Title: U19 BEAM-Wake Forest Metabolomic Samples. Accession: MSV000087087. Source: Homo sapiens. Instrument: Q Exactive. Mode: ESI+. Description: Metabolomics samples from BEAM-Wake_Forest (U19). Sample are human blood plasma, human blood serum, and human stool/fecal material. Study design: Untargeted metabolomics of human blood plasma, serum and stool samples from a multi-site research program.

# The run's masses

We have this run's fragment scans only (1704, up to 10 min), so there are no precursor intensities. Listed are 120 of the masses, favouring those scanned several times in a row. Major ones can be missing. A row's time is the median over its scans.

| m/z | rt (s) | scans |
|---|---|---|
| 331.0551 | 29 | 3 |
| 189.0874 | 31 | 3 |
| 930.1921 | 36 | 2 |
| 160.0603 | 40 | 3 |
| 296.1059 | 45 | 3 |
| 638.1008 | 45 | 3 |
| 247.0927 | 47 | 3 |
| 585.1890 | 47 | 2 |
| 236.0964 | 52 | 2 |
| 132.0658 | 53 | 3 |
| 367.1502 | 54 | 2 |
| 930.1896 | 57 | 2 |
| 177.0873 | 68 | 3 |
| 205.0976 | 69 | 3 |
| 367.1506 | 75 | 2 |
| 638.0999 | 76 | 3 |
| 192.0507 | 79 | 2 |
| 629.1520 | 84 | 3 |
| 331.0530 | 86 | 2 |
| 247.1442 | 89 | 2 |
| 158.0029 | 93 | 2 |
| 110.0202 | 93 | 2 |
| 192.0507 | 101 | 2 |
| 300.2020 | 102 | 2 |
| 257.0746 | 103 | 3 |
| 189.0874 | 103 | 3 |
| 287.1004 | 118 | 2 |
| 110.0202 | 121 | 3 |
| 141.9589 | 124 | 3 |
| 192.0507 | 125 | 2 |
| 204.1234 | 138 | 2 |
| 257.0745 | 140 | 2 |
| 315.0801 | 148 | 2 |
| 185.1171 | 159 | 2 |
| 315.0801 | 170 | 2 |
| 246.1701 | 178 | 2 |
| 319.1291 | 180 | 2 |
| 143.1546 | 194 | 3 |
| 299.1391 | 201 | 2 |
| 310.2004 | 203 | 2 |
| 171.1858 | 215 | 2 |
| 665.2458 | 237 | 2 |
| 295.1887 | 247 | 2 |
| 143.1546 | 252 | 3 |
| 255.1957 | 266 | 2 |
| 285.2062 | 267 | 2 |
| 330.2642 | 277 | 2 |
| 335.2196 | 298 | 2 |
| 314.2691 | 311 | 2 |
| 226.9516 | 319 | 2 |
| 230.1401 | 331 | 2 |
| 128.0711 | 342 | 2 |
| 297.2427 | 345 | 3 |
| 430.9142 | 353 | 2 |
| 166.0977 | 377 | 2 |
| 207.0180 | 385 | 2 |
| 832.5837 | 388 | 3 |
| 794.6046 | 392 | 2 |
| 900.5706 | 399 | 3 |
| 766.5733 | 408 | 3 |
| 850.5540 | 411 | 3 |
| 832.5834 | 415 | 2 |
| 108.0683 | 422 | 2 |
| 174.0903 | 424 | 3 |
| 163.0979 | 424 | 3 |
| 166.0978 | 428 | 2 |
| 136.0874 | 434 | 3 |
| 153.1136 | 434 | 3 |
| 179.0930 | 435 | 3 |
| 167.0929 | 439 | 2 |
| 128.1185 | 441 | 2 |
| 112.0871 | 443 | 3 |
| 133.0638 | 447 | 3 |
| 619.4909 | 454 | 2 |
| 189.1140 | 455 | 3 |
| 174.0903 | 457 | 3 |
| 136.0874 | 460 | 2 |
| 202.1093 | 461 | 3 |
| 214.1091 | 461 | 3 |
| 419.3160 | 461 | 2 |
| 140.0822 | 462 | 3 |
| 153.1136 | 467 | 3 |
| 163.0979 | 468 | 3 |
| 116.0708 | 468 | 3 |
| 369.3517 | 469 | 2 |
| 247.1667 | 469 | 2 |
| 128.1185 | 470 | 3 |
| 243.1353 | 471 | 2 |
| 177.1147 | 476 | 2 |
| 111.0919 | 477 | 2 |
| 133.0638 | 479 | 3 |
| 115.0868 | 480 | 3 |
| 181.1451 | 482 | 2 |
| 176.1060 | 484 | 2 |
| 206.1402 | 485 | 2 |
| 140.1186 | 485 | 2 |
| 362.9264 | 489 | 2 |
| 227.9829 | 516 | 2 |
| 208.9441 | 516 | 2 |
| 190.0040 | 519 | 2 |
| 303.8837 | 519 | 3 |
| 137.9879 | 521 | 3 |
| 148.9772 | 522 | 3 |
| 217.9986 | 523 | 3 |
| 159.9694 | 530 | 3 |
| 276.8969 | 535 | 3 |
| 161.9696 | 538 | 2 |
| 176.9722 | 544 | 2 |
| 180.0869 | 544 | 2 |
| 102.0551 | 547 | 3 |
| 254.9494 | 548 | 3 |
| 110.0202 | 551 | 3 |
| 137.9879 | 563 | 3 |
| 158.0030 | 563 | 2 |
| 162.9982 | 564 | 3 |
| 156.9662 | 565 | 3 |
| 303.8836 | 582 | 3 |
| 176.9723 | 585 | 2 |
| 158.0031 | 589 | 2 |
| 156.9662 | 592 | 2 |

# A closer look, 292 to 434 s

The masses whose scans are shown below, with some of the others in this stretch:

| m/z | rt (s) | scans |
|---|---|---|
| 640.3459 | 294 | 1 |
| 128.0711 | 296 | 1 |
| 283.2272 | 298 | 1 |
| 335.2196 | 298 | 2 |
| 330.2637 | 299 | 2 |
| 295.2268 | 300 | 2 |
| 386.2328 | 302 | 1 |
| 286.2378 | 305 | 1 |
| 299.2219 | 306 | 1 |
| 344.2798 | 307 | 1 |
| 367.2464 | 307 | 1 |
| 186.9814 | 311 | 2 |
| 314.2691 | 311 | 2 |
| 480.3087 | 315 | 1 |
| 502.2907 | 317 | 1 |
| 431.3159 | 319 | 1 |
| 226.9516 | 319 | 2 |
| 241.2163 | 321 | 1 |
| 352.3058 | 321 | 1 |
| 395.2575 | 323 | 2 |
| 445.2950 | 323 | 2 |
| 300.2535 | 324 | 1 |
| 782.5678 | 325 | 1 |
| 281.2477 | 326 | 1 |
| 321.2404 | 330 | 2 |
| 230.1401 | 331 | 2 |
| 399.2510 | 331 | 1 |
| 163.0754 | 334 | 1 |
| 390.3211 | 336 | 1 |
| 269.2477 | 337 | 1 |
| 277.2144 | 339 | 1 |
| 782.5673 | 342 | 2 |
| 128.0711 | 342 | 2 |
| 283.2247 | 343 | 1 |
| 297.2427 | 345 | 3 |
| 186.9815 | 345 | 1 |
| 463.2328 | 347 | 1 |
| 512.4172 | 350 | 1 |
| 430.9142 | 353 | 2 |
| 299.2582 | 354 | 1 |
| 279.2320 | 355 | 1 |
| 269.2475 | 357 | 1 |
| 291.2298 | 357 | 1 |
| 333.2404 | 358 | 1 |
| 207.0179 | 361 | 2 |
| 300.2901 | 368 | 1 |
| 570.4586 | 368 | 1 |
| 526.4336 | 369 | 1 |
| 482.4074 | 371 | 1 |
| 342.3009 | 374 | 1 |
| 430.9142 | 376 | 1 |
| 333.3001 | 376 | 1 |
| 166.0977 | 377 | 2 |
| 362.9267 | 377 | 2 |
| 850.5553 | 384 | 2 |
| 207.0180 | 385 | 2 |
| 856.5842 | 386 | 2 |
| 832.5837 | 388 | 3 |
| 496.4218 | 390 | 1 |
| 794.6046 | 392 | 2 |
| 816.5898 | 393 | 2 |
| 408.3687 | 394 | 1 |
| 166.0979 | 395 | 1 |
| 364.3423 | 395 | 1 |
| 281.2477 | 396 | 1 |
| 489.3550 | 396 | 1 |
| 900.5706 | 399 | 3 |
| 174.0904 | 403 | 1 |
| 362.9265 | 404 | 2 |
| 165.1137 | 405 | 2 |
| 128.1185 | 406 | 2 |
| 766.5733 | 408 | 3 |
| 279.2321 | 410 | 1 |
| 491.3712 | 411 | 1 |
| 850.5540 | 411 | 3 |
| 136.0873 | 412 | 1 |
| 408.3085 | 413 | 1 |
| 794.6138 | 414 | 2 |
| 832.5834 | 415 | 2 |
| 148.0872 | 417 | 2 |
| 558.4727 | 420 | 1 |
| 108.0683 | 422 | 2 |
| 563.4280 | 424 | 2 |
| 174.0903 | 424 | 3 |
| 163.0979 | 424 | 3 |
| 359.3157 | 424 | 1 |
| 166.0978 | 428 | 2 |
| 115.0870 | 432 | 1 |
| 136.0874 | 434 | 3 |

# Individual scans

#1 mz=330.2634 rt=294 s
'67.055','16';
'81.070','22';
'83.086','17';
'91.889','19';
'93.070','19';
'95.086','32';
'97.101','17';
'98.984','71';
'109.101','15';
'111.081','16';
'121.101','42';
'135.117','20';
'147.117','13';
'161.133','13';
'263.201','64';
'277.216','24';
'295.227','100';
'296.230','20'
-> C18H36NO4+; most likely C18H32O4 as [M+NH4]+. No structure assigned. (p = 0.93).
Annotated peaks:
  295.227 = C18H31O3+ loss of H2O + NH3
  277.216 = C18H29O2+ loss of 2 H2O + NH3
  263.201 = C17H27O2+
  161.133 = C12H17+
  147.117 = C11H15+
  135.117 = C10H15+
  121.101 = C9H13+
  111.081 = C7H11O+
  109.101 = C8H13+
  97.101 = C7H13+
  95.086 = C7H11+
  93.070 = C7H9+
  83.086 = C6H11+
  81.070 = C6H9+
  67.055 = C5H7+

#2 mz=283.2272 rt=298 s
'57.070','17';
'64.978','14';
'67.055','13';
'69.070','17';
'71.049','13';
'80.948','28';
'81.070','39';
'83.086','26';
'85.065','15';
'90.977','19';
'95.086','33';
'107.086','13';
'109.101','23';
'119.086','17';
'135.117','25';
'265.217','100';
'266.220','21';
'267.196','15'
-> Ion formula C17H31O3+; adduct and structure open. (p = 0.99).
Annotated peaks:
  267.196 = C16H27O3+ loss of CH4
  265.217 = C17H29O2+ loss of H2O
  135.117 = C10H15+
  119.086 = C9H11+
  109.101 = C8H13+
  107.086 = C8H11+
  95.086 = C7H11+
  85.065 = C5H9O+
  83.086 = C6H11+
  81.070 = C6H9+
  71.049 = C4H7O+
  69.070 = C5H9+
  67.055 = C5H7+
  57.070 = C4H9+

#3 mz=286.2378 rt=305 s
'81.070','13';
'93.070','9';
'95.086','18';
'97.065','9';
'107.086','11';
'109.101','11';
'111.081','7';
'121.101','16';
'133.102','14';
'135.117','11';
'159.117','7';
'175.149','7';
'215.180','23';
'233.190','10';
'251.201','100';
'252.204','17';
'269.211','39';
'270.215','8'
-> Ion formula C16H32NO3+; adduct and structure open. (p = 1.00).
Annotated peaks:
  269.211 = C16H29O3+ loss of NH3
  251.201 = C16H27O2+ loss of H2O + NH3
  233.190 = C16H25O+ loss of 2 H2O + NH3
  215.180 = C16H23+
  175.149 = C13H19+
  135.117 = C10H15+
  133.102 = C10H13+
  121.101 = C9H13+
  111.081 = C7H11O+
  109.101 = C8H13+
  107.086 = C8H11+
  97.065 = C6H9O+
  95.086 = C7H11+
  93.070 = C7H9+
  81.070 = C6H9+

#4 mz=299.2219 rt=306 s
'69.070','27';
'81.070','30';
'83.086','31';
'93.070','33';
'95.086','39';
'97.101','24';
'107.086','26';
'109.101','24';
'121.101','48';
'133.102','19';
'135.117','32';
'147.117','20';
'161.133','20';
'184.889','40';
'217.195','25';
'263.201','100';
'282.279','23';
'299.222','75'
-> Ion formula C17H31O4+; adduct and structure open. (p = 1.00).
Annotated peaks:
  299.222 = precursor
  263.201 = C17H27O2+ loss of 2 H2O
  217.195 = C16H25+
  161.133 = C12H17+
  147.117 = C11H15+
  135.117 = C10H15+
  133.102 = C10H13+
  121.101 = C9H13+
  109.101 = C8H13+
  107.086 = C8H11+
  97.101 = C7H13+
  95.086 = C7H11+
  93.070 = C7H9+
  83.086 = C6H11+
  81.070 = C6H9+
  69.070 = C5H9+

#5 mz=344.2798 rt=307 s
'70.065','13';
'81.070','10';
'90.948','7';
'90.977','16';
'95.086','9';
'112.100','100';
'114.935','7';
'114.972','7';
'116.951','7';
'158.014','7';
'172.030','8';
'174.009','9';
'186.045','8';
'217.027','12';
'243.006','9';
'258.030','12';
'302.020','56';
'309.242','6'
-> Ion formula probably C19H38NO4+. Some main peaks are unassigned, so the spectrum may be mixed.

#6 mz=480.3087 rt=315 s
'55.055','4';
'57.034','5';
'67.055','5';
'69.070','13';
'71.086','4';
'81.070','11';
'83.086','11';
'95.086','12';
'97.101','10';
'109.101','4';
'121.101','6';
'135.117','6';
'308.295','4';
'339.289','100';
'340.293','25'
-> Level 3: LPE 18:1 | C23H46NO7P | [M+H]+.
Annotated peaks:
  339.289 = C21H39O3+
  308.295 = C20H38NO+
  135.117 = C10H15+
  121.101 = C9H13+
  109.101 = C8H13+
  97.101 = C7H13+
  95.086 = C7H11+
  83.086 = C6H11+
  81.070 = C6H9+
  71.086 = C5H11+
  69.070 = C5H9+
  67.055 = C5H7+
  57.034 = C3H5O+
  55.055 = C4H7+

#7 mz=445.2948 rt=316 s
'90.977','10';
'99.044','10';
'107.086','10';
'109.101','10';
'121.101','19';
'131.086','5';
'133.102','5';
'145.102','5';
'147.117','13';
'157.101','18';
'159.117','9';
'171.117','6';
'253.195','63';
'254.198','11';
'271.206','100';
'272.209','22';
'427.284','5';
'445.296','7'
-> Ion formula C27H41O5+; adduct and structure open. (p = 1.00).
Annotated peaks:
  445.296 = precursor
  427.284 = C27H39O4+ loss of H2O
  271.206 = C19H27O+
  253.195 = C19H25+
  171.117 = C13H15+
  159.117 = C12H15+
  157.101 = C12H13+
  147.117 = C11H15+
  145.102 = C11H13+
  133.102 = C10H13+
  131.086 = C10H11+
  121.101 = C9H13+
  109.101 = C8H13+
  107.086 = C8H11+
  99.044 = C5H7O2+

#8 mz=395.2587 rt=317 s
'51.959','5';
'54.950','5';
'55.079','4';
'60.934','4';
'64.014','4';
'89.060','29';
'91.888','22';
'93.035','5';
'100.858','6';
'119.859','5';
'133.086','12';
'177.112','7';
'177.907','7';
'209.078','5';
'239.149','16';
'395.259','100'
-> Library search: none. Formula: undetermined. Small ions: 133.086 C6H13O3+, 89.060 C4H9O2+.

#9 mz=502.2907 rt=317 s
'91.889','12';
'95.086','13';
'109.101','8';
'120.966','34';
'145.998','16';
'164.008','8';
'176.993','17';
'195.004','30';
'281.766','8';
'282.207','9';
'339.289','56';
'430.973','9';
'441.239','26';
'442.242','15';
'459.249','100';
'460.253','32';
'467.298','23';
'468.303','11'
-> Elutes with scan 6, and the two masses fit one molecule, C23H46NO7P, as [M+H]+ there and [M+Na]+ here. So this ion is probably C23H46NNaO7P+.
Annotated peaks:
  459.249 = C21H41NaO7P+ loss of C2H5N
  441.239 = C21H39NaO6P+ loss of C2H7NO
  339.289 = C21H39O3+
  282.207 = C16H28NO3+
  195.004 = C3H9NaO6P+
  176.993 = C3H7NaO5P+
  164.008 = C2H8NNaO4P+
  145.998 = C2H6NNaO3P+
  109.101 = C8H13+
  95.086 = C7H11+

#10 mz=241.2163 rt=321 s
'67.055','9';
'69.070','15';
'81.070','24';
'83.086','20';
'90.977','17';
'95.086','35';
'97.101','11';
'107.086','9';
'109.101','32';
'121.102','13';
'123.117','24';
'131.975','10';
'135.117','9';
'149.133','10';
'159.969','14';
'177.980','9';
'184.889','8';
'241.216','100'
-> C15H29O2+; most likely C15H28O2 as [M+H]+. No structure assigned. (p = 0.92).
Annotated peaks:
  241.216 = precursor
  123.117 = C9H15+
  121.102 = C9H13+
  109.101 = C8H13+
  107.086 = C8H11+
  97.101 = C7H13+
  95.086 = C7H11+
  83.086 = C6H11+
  81.070 = C6H9+
  69.070 = C5H9+
  67.055 = C5H7+

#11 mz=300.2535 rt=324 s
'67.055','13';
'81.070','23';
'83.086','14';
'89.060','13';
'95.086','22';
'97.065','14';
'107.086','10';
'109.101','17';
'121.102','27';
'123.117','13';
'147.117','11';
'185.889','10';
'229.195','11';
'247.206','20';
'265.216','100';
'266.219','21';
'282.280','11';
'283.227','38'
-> C17H34NO3+; most likely C17H30O3 as [M+NH4]+. No structure assigned. (p = 0.95).
Annotated peaks:
  283.227 = C17H31O3+ loss of NH3
  265.216 = C17H29O2+ loss of H2O + NH3
  247.206 = C17H27O+ loss of 2 H2O + NH3
  229.195 = C17H25+
  147.117 = C11H15+
  123.117 = C9H15+
  121.102 = C9H13+
  109.101 = C8H13+
  107.086 = C8H11+
  97.065 = C6H9O+
  95.086 = C7H11+
  83.086 = C6H11+
  81.070 = C6H9+
  67.055 = C5H7+

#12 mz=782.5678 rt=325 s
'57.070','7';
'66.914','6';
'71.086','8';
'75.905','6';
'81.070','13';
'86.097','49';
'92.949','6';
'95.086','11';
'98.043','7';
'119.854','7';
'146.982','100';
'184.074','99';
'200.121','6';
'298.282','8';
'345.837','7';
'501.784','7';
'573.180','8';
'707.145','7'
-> Ion formula C42H82NNaO8P+; adduct and structure open. (p = 0.95). Class: Glycerophospholipids.
Annotated peaks:
  146.982 = C2H5NaO4P+
  95.086 = C7H11+
  86.097 = C5H12N+
  81.070 = C6H9+
  71.086 = C5H11+
  57.070 = C4H9+

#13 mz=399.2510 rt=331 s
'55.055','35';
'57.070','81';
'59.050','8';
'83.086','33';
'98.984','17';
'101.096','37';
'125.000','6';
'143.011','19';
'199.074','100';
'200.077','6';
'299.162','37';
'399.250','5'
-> Tri(butoxyethyl)phosphate, CCCCOCCOP(=O)(OCCOCCCC)OCCOCCCC; C18H39O7P, [M+H]+. No standard was run. (p = 0.97).
Annotated peaks:
  399.250 = precursor
  299.162 = C12H28O6P+
  199.074 = C6H16O5P+
  143.011 = C2H8O5P+
  125.000 = C2H6O4P+
  101.096 = C6H13O+
  98.984 = H4O4P+
  83.086 = C6H11+
  59.050 = C3H7O+
  57.070 = C4H9+
  55.055 = C4H7+
Ranked candidates for C18H39O7P [M+H]+:
  0.97 Tri(butoxyethyl)phosphate, CCCCOCCOP(=O)(OCCOCCCC)OCCOCCCC
  0.03 something else

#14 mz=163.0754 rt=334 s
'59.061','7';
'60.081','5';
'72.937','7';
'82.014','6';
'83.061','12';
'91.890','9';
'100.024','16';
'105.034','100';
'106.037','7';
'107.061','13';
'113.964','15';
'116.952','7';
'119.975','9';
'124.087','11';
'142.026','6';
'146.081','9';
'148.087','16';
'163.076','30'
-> Ion formula C10H11O2+; adduct and structure open. Possibly formed in the source. (p = 0.99).
Annotated peaks:
  163.076 = precursor
  105.034 = C7H5O+ loss of C3H6O

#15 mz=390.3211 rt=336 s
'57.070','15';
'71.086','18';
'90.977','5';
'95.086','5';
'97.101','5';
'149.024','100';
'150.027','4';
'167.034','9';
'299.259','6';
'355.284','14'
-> C21H44NO5+; most likely C21H40O5 as [M+NH4]+. No structure assigned.

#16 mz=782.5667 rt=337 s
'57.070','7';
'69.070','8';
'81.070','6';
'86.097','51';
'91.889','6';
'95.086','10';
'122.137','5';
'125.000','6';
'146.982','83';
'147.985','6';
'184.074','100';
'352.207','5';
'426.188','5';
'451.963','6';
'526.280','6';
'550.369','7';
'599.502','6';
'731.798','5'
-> Ion formula C42H82NNaO8P+; adduct and structure open. (p = 0.95). Class: Glycerophospholipids.
Annotated peaks:
  599.502 = C37H68NaO4+
  146.982 = C2H5NaO4P+
  95.086 = C7H11+
  86.097 = C5H12N+
  81.070 = C6H9+
  69.070 = C5H9+
  57.070 = C4H9+

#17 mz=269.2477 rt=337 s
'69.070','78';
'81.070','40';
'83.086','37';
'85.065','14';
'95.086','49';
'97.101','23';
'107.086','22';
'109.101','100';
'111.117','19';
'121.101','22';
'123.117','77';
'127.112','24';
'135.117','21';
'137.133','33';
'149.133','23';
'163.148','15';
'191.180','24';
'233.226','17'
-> C17H33O2+; most likely C17H32O2 as [M+H]+. No structure assigned. (p = 0.86).
Annotated peaks:
  233.226 = C17H29+ loss of 2 H2O
  191.180 = C14H23+
  137.133 = C10H17+
  135.117 = C10H15+
  127.112 = C8H15O+
  123.117 = C9H15+
  121.101 = C9H13+
  111.117 = C8H15+
  109.101 = C8H13+
  107.086 = C8H11+
  97.101 = C7H13+
  95.086 = C7H11+
  85.065 = C5H9O+
  83.086 = C6H11+
  81.070 = C6H9+
  69.070 = C5H9+
Ranked candidates for C17H32O2 [M+H]+:
  0.16 CC(O)CC1C(C)(O)CCC2C(C)(C)CCCC21C
  0.84 something else

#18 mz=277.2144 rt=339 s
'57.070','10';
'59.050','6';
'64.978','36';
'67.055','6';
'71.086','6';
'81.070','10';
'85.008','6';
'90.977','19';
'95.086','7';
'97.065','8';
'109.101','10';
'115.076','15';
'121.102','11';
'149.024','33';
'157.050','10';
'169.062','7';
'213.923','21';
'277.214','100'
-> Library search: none. Formula: undetermined. Small ions: 115.076 C6H11O2+, 109.101 C8H13+, 97.065 C6H9O+, 95.086 C7H11+, 81.070 C6H9+, 71.086 C5H11+, 67.055 C5H7+, 57.070 C4H9+.

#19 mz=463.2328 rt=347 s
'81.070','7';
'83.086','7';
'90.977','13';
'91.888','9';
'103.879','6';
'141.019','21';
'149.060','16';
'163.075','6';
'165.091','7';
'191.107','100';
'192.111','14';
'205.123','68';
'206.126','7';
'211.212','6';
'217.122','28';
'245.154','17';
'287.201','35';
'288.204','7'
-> Ion formula probably C25H35O8+. (p = 0.85).
Annotated peaks:
  287.201 = C19H27O2+
  245.154 = C16H21O2+
  217.122 = C14H17O2+
  205.123 = C13H17O2+
  191.107 = C12H15O2+
  165.091 = C10H13O2+
  163.075 = C10H11O2+
  149.060 = C9H9O2+
  141.019 = C6H5O4+
  83.086 = C6H11+
  81.070 = C6H9+

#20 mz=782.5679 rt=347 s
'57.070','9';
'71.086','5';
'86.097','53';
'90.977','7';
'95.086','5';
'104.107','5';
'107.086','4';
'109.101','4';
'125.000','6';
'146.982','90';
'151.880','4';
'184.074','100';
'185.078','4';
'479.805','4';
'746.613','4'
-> Ion formula C42H82NNaO8P+; adduct and structure open. (p = 0.95).
Annotated peaks:
  146.982 = C2H5NaO4P+
  109.101 = C8H13+
  107.086 = C8H11+
  104.107 = C5H14NO+
  95.086 = C7H11+
  86.097 = C5H12N+
  71.086 = C5H11+
  57.070 = C4H9+

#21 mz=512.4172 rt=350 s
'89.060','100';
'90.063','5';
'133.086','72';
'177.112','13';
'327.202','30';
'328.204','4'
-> C26H58NO8+; most likely C26H54O8 as [M+NH4]+. No structure assigned. (p = 0.96).
Annotated peaks:
  327.202 = C14H31O8+
  177.112 = C8H17O4+
  133.086 = C6H13O3+
  89.060 = C4H9O2+

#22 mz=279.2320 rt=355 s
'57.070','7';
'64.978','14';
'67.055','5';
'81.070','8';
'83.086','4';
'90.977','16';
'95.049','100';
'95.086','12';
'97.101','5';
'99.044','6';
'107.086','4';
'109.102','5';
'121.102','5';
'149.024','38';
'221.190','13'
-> Ion formula C18H31O2+; adduct and structure open. (p = 0.92).
Annotated peaks:
  221.190 = C15H25O+ loss of C3H6O
  121.102 = C9H13+
  109.102 = C8H13+
  107.086 = C8H11+
  99.044 = C5H7O2+
  97.101 = C7H13+
  95.086 = C7H11+
  95.049 = C6H7O+
  83.086 = C6H11+
  81.070 = C6H9+
  67.055 = C5H7+
  57.070 = C4H9+

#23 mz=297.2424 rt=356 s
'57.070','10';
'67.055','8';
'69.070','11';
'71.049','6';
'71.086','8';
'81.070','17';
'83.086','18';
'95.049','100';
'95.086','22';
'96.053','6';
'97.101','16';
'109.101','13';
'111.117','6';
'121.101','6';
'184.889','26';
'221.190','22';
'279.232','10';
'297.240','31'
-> Ion formula C18H33O3+; adduct and structure open. (p = 1.00).
Annotated peaks:
  297.240 = precursor
  279.232 = C18H31O2+ loss of H2O
  221.190 = C15H25O+ loss of C3H8O2
  121.101 = C9H13+
  111.117 = C8H15+
  109.101 = C8H13+
  97.101 = C7H13+
  95.086 = C7H11+
  95.049 = C6H7O+
  83.086 = C6H11+
  81.070 = C6H9+
  71.086 = C5H11+
  71.049 = C4H7O+
  69.070 = C5H9+
  67.055 = C5H7+
  57.070 = C4H9+

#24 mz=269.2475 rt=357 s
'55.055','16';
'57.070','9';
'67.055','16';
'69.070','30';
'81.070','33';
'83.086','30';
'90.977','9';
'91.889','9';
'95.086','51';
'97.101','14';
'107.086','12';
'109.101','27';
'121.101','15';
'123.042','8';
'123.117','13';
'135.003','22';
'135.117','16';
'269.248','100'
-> Ion formula C17H33O2+; adduct and structure open. (p = 1.00).
Annotated peaks:
  269.248 = precursor
  135.117 = C10H15+
  123.117 = C9H15+
  121.101 = C9H13+
  109.101 = C8H13+
  107.086 = C8H11+
  97.101 = C7H13+
  95.086 = C7H11+
  83.086 = C6H11+
  81.070 = C6H9+
  69.070 = C5H9+
  67.055 = C5H7+
  57.070 = C4H9+
  55.055 = C4H7+

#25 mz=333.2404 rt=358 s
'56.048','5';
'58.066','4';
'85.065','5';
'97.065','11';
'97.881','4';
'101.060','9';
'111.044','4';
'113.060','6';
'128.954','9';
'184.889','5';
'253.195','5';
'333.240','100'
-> C19H34NaO3+; most likely C19H34O3 as [M+Na]+. No structure assigned. This ion alone may not settle the call. (p = 0.84).
Annotated peaks:
  333.240 = precursor
  113.060 = C6H9O2+
  111.044 = C6H7O2+
  101.060 = C5H9O2+
  97.065 = C6H9O+
  85.065 = C5H9O+

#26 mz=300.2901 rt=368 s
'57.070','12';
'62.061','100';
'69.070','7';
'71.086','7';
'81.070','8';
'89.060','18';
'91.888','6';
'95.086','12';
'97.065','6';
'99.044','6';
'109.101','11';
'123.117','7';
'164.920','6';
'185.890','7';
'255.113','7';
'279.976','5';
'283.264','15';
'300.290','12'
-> N-acylethanolamine; NAE 16:0; C18H37NO2; [M+H]+. Branching and the place of the chain on the backbone are not determined.
Annotated peaks:
  300.290 = precursor
  283.264 = C18H35O2+ loss of NH3
  123.117 = C9H15+
  109.101 = C8H13+
  99.044 = C5H7O2+
  97.065 = C6H9O+
  95.086 = C7H11+
  81.070 = C6H9+
  71.086 = C5H11+
  69.070 = C5H9+
  62.061 = C2H8NO+
  57.070 = C4H9+

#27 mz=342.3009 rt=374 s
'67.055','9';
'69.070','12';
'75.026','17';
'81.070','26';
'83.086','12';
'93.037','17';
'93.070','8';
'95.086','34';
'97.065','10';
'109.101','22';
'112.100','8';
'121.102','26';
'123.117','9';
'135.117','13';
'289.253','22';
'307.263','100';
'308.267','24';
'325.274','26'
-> C20H40NO3+; most likely C20H36O3 as [M+NH4]+. No structure assigned. (p = 0.83).
Annotated peaks:
  325.274 = C20H37O3+ loss of NH3
  307.263 = C20H35O2+ loss of H2O + NH3
  289.253 = C20H33O+ loss of 2 H2O + NH3
  135.117 = C10H15+
  123.117 = C9H15+
  121.102 = C9H13+
  109.101 = C8H13+
  97.065 = C6H9O+
  95.086 = C7H11+
  93.070 = C7H9+
  83.086 = C6H11+
  81.070 = C6H9+
  69.070 = C5H9+
  67.055 = C5H7+

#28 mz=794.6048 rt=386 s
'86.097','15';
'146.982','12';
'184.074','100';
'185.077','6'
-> C46H85NO7P+; most likely C46H84NO7P as [M+H]+. No structure assigned. (p = 0.96).
Annotated peaks:
  184.074 = C5H15NO4P+
  86.097 = C5H12N+

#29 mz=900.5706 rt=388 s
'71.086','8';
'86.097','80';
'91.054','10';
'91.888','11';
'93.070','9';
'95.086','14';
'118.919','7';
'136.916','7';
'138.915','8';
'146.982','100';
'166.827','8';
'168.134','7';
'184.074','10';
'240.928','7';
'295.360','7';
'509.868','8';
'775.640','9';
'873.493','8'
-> Ion formula probably C49H84NNaO10P+. This ion alone may not settle the call. (p = 0.74).
Annotated peaks:
  146.982 = C2H5NaO4P+
  95.086 = C7H11+
  93.070 = C7H9+
  91.054 = C7H7+
  86.097 = C5H12N+
  71.086 = C5H11+

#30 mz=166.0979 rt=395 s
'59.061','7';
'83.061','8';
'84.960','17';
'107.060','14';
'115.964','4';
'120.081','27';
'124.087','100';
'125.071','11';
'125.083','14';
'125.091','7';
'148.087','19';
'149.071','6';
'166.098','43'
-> C8H12N3O+; most likely C8H11N3O as [M+H]+. No structure assigned. (p = 0.92).
Annotated peaks:
  166.098 = precursor
  149.071 = C8H9N2O+ loss of NH3
  148.087 = C8H10N3+ loss of H2O
  125.071 = C6H9N2O+ loss of C2H3N
  124.087 = C6H10N3+ loss of C2H2O
  107.060 = C6H7N2+ loss of C2H5NO
  83.061 = C4H7N2+ loss of C4H5NO
  59.061 = C2H7N2+
Ranked candidates for C8H11N3O [M+H]+:
  0.11 N-(2,4-diaminophenyl)acetamide, CC(=O)Nc1ccc(N)cc1N
  0.89 something else

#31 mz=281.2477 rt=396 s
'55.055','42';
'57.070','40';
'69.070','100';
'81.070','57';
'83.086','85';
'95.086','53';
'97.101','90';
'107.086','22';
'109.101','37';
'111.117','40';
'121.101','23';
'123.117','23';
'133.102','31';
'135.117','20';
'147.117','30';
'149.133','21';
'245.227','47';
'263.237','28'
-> Ion formula C18H33O2+; adduct and structure open. (p = 1.00). Class: Fatty Acyls.
Annotated peaks:
  263.237 = C18H31O+ loss of H2O
  245.227 = C18H29+ loss of 2 H2O
  149.133 = C11H17+
  147.117 = C11H15+
  135.117 = C10H15+
  133.102 = C10H13+
  123.117 = C9H15+
  121.101 = C9H13+
  111.117 = C8H15+
  109.101 = C8H13+
  107.086 = C8H11+
  97.101 = C7H13+
  95.086 = C7H11+
  83.086 = C6H11+
  81.070 = C6H9+
  69.070 = C5H9+
  57.070 = C4H9+
  55.055 = C4H7+

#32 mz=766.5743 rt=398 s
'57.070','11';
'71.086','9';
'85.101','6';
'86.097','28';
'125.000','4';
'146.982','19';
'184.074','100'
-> Ion formula probably C44H81NO7P+. (p = 0.79). Class: Glycerophospholipids.
Annotated peaks:
  184.074 = C5H15NO4P+
  125.000 = C2H6O4P+
  86.097 = C5H12N+
  85.101 = C6H13+
  71.086 = C5H11+
  57.070 = C4H9+

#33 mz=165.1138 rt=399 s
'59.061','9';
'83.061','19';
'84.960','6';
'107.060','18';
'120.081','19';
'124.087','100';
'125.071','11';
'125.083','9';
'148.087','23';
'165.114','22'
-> Ion formula C8H13N4+; adduct and structure open. (p = 1.00).
Annotated peaks:
  165.114 = precursor
  148.087 = C8H10N3+ loss of NH3
  125.083 = C5H9N4+ loss of C3H4
  124.087 = C6H10N3+ loss of C2H3N
  107.060 = C6H7N2+ loss of C2H6N2
  83.061 = C4H7N2+ loss of C4H6N2
  59.061 = C2H7N2+

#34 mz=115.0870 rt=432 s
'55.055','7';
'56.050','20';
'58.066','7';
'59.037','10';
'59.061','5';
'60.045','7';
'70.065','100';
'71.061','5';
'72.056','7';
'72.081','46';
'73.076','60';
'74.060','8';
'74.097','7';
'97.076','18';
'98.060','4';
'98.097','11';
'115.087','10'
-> C5H11N2O+; most likely C5H10N2O as [M+H]+. No structure assigned. (p = 0.89).
Annotated peaks:
  115.087 = precursor
  98.060 = C5H8NO+ loss of NH3
  97.076 = C5H9N2+ loss of H2O
  74.060 = C3H8NO+ loss of C2H3N
  73.076 = C3H9N2+ loss of C2H2O
  72.081 = C4H10N+ loss of HNCO
  71.061 = C3H7N2+ loss of C2H4O
  70.065 = C4H8N+ loss of CH3NO
  60.045 = C2H6NO+ loss of C3H5N
  59.061 = C2H7N2+ loss of C3H4O
  58.066 = C3H8N+ loss of C2H3NO
  56.050 = C3H6N+ loss of C2H5NO
  55.055 = C4H7+ loss of CH4N2O

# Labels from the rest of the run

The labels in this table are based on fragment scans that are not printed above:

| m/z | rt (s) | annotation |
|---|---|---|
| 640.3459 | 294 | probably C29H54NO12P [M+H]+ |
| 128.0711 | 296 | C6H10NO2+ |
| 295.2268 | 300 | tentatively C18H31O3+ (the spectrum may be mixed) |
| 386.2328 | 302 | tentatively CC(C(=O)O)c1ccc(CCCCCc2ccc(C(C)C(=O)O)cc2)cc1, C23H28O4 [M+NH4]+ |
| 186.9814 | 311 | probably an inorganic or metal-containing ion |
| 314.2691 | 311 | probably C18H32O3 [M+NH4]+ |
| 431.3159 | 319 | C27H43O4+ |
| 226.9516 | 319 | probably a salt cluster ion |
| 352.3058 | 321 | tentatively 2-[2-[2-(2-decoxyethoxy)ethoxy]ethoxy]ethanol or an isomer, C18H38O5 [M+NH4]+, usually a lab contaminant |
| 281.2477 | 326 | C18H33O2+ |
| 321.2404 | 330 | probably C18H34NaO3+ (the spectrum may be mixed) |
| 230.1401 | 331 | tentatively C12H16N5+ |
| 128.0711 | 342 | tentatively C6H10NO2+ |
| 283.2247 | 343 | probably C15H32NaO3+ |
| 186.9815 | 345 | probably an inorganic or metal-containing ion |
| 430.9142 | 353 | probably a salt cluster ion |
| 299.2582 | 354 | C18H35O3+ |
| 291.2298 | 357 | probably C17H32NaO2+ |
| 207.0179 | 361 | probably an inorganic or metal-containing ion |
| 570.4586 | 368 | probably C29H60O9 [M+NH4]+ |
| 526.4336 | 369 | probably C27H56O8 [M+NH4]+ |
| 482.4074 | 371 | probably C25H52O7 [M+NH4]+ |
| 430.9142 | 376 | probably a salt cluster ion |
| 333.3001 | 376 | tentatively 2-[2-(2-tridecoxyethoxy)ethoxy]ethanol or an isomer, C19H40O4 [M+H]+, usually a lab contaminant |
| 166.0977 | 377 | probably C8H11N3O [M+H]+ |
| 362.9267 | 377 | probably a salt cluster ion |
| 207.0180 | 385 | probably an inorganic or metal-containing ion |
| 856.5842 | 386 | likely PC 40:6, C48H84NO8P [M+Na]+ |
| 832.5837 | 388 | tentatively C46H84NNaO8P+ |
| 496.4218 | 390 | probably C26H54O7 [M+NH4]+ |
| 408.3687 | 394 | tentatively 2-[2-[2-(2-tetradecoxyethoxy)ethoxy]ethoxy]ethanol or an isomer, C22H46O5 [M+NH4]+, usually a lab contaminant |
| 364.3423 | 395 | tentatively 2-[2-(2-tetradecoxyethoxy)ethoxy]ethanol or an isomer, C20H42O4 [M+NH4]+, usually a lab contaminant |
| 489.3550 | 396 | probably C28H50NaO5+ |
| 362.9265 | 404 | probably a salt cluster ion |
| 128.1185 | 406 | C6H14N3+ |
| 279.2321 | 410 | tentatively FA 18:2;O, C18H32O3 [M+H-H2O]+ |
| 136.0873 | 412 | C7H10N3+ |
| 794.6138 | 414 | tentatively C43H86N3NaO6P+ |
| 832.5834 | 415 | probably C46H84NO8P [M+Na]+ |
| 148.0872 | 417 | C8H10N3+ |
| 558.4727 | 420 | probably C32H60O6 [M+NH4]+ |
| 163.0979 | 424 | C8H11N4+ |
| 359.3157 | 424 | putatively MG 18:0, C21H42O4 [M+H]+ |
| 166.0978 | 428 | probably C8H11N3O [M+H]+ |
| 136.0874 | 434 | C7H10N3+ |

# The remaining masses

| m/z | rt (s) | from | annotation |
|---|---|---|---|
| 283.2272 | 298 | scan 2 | C17H31O3+ |
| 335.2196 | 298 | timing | probably [M+Na]+ of the molecule that gives 330.2637 (C18H32O4) |
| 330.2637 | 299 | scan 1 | probably C18H32O4 [M+NH4]+ |
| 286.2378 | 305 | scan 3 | C16H32NO3+ |
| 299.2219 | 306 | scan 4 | C17H31O4+ |
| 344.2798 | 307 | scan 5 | tentatively C19H38NO4+ (the spectrum may be mixed) |
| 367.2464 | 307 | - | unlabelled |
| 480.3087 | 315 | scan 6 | LPE 18:1, C23H46NO7P [M+H]+ |
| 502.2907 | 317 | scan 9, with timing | probably [M+Na]+ of the molecule that gives 480.3087 (LPE 18:1) |
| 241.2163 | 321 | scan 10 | probably C15H28O2 [M+H]+ |
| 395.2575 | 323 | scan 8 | unlabelled |
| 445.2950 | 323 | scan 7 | C27H41O5+ |
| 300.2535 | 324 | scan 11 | probably C17H30O3 [M+NH4]+ |
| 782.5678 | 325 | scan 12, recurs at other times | C42H82NNaO8P+ (perhaps background, or a peak's tail) |
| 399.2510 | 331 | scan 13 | Tri(butoxyethyl)phosphate, C18H39O7P [M+H]+, usually a lab contaminant |
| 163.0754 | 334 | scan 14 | C10H11O2+ |
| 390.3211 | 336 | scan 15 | probably C21H40O5 [M+NH4]+ |
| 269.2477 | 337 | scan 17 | probably C17H32O2 [M+H]+ |
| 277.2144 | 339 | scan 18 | unlabelled |
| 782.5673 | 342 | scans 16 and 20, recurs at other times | C42H82NNaO8P+ (perhaps background, or a peak's tail) |
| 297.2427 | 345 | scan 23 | C18H33O3+ |
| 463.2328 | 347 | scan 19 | tentatively C25H35O8+ |
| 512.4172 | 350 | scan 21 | probably C26H54O8 [M+NH4]+, in a PEG-type series, so probably a contaminant |
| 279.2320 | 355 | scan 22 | C18H31O2+ |
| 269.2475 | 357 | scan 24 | C17H33O2+ |
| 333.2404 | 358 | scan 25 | probably C19H34O3 [M+Na]+ |
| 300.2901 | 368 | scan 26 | NAE 16:0, C18H37NO2 [M+H]+ |
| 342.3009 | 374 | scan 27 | probably C20H36O3 [M+NH4]+ |
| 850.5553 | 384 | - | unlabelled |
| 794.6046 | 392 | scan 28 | probably C46H84NO7P [M+H]+ |
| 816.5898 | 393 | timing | probably [M+Na]+ of the molecule that gives 794.6046 (C46H84NO7P) |
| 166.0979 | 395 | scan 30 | probably C8H11N3O [M+H]+ |
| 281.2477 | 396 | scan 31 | C18H33O2+ |
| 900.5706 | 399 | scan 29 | tentatively C49H84NNaO10P+ |
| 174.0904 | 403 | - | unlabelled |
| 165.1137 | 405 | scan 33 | C8H13N4+ |
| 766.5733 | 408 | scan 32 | tentatively C44H81NO7P+ |
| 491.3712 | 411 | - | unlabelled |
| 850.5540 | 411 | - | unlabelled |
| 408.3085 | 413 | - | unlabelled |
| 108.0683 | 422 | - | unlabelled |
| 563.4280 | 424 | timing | probably [M+Na]+ of the molecule that gives 558.4727 (C32H60O6) |
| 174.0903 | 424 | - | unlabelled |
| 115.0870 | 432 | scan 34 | probably C5H10N2O [M+H]+ |

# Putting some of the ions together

- At 299 s, 2 masses probably come from one molecule, C18H32O4: 330.2637 [M+NH4]+ and 335.2196 [M+Na]+.
- At 315 s, 2 masses probably come from one molecule, LPE 18:1 (C23H46NO7P): 480.3087 [M+H]+ and 502.2907 [M+Na]+.
- At 392 s, 2 masses probably come from one molecule, C46H84NO7P: 794.6046 [M+H]+ and 816.5898 [M+Na]+.
- At 420 s, 2 masses probably come from one molecule, C32H60O6: 558.4727 [M+NH4]+ and 563.4280 [M+Na]+.